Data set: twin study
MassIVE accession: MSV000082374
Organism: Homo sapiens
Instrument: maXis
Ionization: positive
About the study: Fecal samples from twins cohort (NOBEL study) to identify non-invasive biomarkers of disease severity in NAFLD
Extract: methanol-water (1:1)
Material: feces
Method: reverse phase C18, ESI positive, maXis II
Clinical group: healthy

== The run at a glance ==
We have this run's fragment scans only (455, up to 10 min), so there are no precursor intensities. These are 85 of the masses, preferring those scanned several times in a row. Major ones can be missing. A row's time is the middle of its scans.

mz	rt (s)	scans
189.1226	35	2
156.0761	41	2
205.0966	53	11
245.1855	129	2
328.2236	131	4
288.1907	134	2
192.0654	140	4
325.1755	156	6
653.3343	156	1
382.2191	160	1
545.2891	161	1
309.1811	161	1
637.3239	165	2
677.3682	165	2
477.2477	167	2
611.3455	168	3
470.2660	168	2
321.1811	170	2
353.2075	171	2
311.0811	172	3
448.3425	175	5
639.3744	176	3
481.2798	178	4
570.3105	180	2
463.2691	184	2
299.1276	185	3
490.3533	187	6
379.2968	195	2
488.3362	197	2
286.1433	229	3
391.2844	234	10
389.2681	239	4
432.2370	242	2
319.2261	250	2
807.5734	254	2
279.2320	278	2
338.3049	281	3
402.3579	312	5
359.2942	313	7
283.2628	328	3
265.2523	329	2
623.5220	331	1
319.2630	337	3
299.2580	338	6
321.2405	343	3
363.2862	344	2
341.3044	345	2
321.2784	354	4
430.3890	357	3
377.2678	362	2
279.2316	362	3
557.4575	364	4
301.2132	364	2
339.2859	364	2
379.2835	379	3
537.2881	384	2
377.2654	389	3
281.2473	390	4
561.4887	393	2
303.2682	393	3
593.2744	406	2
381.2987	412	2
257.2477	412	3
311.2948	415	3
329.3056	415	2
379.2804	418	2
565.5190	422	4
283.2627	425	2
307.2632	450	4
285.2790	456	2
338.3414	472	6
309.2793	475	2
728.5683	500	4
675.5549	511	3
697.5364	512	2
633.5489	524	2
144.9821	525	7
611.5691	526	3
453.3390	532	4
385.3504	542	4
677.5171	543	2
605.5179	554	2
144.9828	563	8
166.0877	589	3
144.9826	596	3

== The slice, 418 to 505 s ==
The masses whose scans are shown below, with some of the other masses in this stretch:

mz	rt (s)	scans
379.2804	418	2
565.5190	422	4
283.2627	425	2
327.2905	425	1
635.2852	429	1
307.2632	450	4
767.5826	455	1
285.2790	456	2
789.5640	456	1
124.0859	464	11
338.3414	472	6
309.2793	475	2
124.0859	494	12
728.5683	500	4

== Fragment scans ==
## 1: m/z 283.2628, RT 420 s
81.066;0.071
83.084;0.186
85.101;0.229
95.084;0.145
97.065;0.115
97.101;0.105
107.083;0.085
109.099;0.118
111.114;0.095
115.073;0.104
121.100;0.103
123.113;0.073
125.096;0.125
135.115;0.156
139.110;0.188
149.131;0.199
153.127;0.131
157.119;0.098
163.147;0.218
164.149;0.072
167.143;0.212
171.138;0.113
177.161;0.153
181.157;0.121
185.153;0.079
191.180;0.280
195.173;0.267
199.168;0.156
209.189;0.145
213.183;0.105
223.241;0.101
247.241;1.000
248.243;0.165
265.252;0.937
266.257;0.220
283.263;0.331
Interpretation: Ion formula C18H35O2+; adduct and structure open. Possibly formed in the source. (p = 1.00).
Fragment ions: 283.263 = precursor; 265.252 = C18H33O+ (loss of H2O); 247.241 = C18H31+ (loss of 2 H2O); 223.241 = C16H31+ (loss of C2H4O2); 213.183 = C13H25O2+ (loss of C5H10); 209.189 = C14H25O+ (loss of C4H10O); 199.168 = C12H23O2+ (loss of C6H12); 195.173 = C13H23O+ (loss of C5H12O); 185.153 = C11H21O2+ (loss of C7H14); 181.157 = C12H21O+; 171.138 = C10H19O2+; 167.143 = C11H19O+; 153.127 = C10H17O+; 149.131 = C11H17+; 139.110 = C9H15O+; 135.115 = C10H15+; 125.096 = C8H13O+; 121.100 = C9H13+; 97.101 = C7H13+; 97.065 = C6H9O+; 85.101 = C6H13+

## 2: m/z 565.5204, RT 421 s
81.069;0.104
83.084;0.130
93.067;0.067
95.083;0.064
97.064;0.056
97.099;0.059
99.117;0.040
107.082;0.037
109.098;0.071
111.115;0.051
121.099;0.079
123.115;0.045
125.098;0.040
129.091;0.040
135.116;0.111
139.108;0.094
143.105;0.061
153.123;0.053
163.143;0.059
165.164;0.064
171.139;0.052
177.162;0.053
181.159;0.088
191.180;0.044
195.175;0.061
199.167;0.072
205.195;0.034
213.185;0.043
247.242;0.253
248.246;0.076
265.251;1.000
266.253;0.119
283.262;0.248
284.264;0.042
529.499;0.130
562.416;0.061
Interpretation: Ion formula C36H69O4+; adduct and structure open. (p = 1.00). Class: Fatty Acyls.
Fragment ions: 283.262 = C18H35O2+; 265.251 = C18H33O+; 247.242 = C18H31+; 213.185 = C13H25O2+; 199.167 = C12H23O2+; 191.180 = C14H23+; 165.164 = C12H21+; 135.116 = C10H15+; 99.117 = C7H15+; 97.064 = C6H9O+; 83.084 = C6H11+; 81.069 = C6H9+

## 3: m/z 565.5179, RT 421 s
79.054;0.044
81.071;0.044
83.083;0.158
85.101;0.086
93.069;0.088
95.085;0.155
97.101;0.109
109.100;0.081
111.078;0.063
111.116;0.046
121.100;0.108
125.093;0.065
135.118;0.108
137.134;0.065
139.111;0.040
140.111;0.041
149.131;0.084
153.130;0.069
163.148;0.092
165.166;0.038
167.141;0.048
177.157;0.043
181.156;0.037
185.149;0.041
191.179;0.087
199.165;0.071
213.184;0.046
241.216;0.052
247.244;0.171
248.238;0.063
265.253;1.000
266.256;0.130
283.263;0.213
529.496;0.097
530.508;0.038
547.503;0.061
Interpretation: Ion formula C36H69O4+; adduct and structure open. (p = 1.00). Class: Fatty Acyls.
Fragment ions: 547.503 = C36H67O3+ (loss of H2O); 529.496 = C36H65O2+ (loss of 2 H2O); 283.263 = C18H35O2+; 265.253 = C18H33O+; 241.216 = C15H29O2+; 213.184 = C13H25O2+; 191.179 = C14H23+; 163.148 = C12H19+; 149.131 = C11H17+; 139.111 = C9H15O+; 121.100 = C9H13+; 111.116 = C8H15+; 109.100 = C8H13+; 97.101 = C7H13+; 95.085 = C7H11+; 93.069 = C7H9+; 85.101 = C6H13+; 79.054 = C6H7+

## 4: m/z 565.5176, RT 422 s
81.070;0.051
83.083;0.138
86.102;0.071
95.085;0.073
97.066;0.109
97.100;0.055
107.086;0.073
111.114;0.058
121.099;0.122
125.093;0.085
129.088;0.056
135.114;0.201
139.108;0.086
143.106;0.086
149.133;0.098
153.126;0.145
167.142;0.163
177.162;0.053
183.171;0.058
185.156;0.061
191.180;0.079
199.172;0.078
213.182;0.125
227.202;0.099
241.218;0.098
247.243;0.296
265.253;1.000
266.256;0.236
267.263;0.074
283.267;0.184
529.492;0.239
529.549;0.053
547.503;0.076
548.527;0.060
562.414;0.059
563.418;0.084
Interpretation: Ion formula C36H69O4+; adduct and structure open. A better scan would help confirm this. (p = 0.98).
Fragment ions: 547.503 = C36H67O3+ (loss of H2O); 529.492 = C36H65O2+ (loss of 2 H2O); 265.253 = C18H33O+; 191.180 = C14H23+; 177.162 = C13H21+; 167.142 = C11H19O+; 153.126 = C10H17O+; 143.106 = C8H15O2+; 107.086 = C8H11+; 97.100 = C7H13+; 95.085 = C7H11+; 81.070 = C6H9+

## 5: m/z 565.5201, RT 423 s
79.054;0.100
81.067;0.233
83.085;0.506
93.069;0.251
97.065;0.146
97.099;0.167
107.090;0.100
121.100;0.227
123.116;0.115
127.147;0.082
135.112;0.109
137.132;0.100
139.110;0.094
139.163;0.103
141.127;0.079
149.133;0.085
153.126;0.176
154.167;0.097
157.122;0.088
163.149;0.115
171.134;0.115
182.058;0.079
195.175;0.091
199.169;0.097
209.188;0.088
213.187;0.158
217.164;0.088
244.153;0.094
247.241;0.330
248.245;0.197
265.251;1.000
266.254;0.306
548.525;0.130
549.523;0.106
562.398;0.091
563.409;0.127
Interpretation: Ion formula C36H69O4+; adduct and structure open. (p = 0.95). Class: Fatty Acyls.
Fragment ions: 265.251 = C18H33O+; 247.241 = C18H31+; 209.188 = C14H25O+; 199.169 = C12H23O2+; 157.122 = C9H17O2+; 149.133 = C11H17+; 141.127 = C9H17O+; 137.132 = C10H17+; 127.147 = C9H19+; 123.116 = C9H15+; 121.100 = C9H13+; 97.065 = C6H9O+; 93.069 = C7H9+; 83.085 = C6H11+; 79.054 = C6H7+

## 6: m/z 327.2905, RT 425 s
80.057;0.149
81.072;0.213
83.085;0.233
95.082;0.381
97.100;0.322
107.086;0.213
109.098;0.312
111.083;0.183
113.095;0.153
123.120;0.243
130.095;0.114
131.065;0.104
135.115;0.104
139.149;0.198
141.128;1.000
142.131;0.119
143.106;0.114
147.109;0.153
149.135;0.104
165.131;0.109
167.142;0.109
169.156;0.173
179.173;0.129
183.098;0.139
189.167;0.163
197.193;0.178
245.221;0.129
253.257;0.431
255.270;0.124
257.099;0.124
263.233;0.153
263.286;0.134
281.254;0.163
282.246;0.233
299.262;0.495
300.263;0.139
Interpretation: Tentative composition C20H39O3+. A better scan would help confirm this. Some main peaks are unassigned, so the spectrum may be mixed.

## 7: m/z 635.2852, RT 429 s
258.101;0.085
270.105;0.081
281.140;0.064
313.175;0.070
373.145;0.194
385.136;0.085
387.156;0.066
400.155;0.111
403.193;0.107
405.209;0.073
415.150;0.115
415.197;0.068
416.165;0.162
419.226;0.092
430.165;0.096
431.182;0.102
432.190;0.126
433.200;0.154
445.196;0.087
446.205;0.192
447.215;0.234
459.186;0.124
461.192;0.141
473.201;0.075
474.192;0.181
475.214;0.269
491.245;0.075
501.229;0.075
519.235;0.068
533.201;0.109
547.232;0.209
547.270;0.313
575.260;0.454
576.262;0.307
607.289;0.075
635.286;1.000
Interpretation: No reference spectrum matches. No confident formula. Mass differences fit CO to 607.289, C2H4O2 to 575.260.

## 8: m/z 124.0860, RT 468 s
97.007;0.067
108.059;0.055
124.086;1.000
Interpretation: Tentative composition C6H10N3+. A better scan would help confirm this.

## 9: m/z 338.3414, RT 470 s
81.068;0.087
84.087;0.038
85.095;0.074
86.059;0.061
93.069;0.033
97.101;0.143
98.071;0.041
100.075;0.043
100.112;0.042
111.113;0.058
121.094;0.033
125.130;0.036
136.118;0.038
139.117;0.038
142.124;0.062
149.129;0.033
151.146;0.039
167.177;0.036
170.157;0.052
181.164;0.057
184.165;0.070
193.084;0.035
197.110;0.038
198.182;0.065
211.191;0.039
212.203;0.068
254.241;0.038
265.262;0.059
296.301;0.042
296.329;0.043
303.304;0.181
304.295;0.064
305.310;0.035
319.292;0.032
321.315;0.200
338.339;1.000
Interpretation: Likely the lipid FA 22:1 amide (C22H43NO, [M+H]+).

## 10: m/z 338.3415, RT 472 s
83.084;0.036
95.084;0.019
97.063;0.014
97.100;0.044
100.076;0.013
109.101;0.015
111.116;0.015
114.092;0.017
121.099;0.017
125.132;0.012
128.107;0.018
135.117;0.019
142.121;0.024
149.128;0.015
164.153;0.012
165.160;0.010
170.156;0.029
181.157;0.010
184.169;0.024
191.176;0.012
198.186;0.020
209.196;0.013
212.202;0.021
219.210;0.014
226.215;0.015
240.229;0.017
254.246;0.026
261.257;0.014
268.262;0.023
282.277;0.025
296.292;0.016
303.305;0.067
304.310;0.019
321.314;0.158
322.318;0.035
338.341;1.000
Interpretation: Ion C22H44NO+, likely [M+H]+ of C22H43NO; structure open. (p = 0.96).
Fragment ions: 338.341 = precursor; 321.314 = C22H41O+ (loss of NH3); 303.305 = C22H39+ (loss of H2O + NH3); 296.292 = C19H38NO+ (loss of C3H6); 282.277 = C18H36NO+ (loss of C4H8); 268.262 = C17H34NO+ (loss of C5H10); 261.257 = C19H33+; 254.246 = C16H32NO+ (loss of C6H12); 226.215 = C14H28NO+; 184.169 = C11H22NO+; 181.157 = C12H21O+; 128.107 = C7H14NO+; 125.132 = C9H17+; 111.116 = C8H15+; 109.101 = C8H13+; 100.076 = C5H10NO+; 97.100 = C7H13+; 97.063 = C6H9O+; 95.084 = C7H11+; 83.084 = C6H11+

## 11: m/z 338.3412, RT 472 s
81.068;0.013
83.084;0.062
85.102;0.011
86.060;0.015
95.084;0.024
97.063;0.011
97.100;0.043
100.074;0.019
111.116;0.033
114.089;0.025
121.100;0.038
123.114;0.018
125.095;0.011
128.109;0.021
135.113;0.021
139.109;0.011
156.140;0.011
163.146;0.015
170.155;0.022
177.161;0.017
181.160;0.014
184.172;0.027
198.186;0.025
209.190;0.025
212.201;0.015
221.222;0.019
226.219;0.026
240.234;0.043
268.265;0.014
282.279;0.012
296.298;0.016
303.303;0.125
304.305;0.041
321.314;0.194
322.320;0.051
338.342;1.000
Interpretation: Ion formula C22H44NO+; adduct and structure open. (p = 0.95). Class: Fatty Acyls. A better scan would help confirm this.
Fragment ions: 338.342 = precursor; 321.314 = C22H41O+ (loss of NH3); 303.303 = C22H39+ (loss of H2O + NH3); 282.279 = C18H36NO+ (loss of C4H8); 212.201 = C13H26NO+; 209.190 = C14H25O+; 163.146 = C12H19+; 125.095 = C8H13O+; 121.100 = C9H13+; 111.116 = C8H15+; 100.074 = C5H10NO+; 97.100 = C7H13+; 86.060 = C4H8NO+

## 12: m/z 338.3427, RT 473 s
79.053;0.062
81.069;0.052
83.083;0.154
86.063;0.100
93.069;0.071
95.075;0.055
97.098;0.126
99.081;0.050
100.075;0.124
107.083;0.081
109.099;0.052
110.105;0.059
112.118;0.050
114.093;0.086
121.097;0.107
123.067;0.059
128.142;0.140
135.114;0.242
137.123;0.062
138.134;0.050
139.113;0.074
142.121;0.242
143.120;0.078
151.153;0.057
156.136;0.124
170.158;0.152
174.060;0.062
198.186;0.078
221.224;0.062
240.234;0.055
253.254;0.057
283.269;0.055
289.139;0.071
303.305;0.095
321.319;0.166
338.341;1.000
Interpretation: Tentative composition C22H44NO+.

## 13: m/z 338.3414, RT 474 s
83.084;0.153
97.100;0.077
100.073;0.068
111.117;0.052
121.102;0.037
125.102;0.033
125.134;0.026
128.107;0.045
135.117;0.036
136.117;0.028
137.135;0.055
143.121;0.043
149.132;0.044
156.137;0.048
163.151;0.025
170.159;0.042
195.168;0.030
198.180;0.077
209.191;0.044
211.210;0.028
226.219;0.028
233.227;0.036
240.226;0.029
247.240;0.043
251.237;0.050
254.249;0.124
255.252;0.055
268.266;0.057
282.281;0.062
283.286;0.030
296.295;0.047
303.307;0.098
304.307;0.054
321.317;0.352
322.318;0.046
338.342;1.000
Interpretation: Ion formula C22H44NO+; adduct and structure open. A better scan would help confirm this.

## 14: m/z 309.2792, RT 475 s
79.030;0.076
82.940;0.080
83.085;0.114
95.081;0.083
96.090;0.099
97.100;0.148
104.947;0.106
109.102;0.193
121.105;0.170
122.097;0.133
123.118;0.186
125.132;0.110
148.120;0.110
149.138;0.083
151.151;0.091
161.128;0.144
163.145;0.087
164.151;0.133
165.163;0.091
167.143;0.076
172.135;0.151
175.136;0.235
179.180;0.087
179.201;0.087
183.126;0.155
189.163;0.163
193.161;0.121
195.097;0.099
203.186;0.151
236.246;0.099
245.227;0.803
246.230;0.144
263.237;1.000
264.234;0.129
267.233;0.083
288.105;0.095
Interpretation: A weak lead: FA 18:2 ethyl ester, C20H36O2, [M+H]+. (p = 0.58).
Fragment ions: 263.237 = C18H31O+ (loss of C2H6O); 245.227 = C18H29+; 165.163 = C12H21+; 125.132 = C9H17+; 109.102 = C8H13+; 97.100 = C7H13+; 83.085 = C6H11+

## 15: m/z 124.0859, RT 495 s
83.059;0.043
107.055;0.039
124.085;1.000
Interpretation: Ion formula C6H10N3+; adduct and structure open. A better scan would help confirm this. (p = 0.92).
Fragment ions: 124.085 = precursor; 83.059 = C4H7N2+ (loss of C2H3N)

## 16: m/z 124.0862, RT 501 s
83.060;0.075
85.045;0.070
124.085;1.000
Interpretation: Ion formula C6H10N3+; adduct and structure open. A better scan would help confirm this. (p = 0.94).
Fragment ions: 124.085 = precursor; 83.060 = C4H7N2+ (loss of C2H3N)

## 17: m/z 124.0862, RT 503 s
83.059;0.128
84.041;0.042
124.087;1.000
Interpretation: Tentative composition C6H10N3+. A better scan would help confirm this.

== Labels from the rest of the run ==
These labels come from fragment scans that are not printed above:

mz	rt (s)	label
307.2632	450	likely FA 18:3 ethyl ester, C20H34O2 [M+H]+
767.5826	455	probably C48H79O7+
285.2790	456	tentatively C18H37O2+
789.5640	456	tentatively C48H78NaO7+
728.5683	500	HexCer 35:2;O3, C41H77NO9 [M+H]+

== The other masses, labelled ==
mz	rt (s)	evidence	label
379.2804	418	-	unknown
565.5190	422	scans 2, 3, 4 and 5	C36H69O4+
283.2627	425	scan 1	C18H35O2+
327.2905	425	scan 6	tentatively C20H39O3+ (the spectrum may be mixed)
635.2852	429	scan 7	unknown
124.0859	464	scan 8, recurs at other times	tentatively C6H10N3+ (perhaps background, or a peak's tail)
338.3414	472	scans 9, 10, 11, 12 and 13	likely FA 22:1 amide, C22H43NO [M+H]+, usually a lab contaminant
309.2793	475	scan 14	tentatively FA 18:2 ethyl ester, C20H36O2 [M+H]+
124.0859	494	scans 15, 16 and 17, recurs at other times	probably C6H10N3+ (perhaps background, or a peak's tail)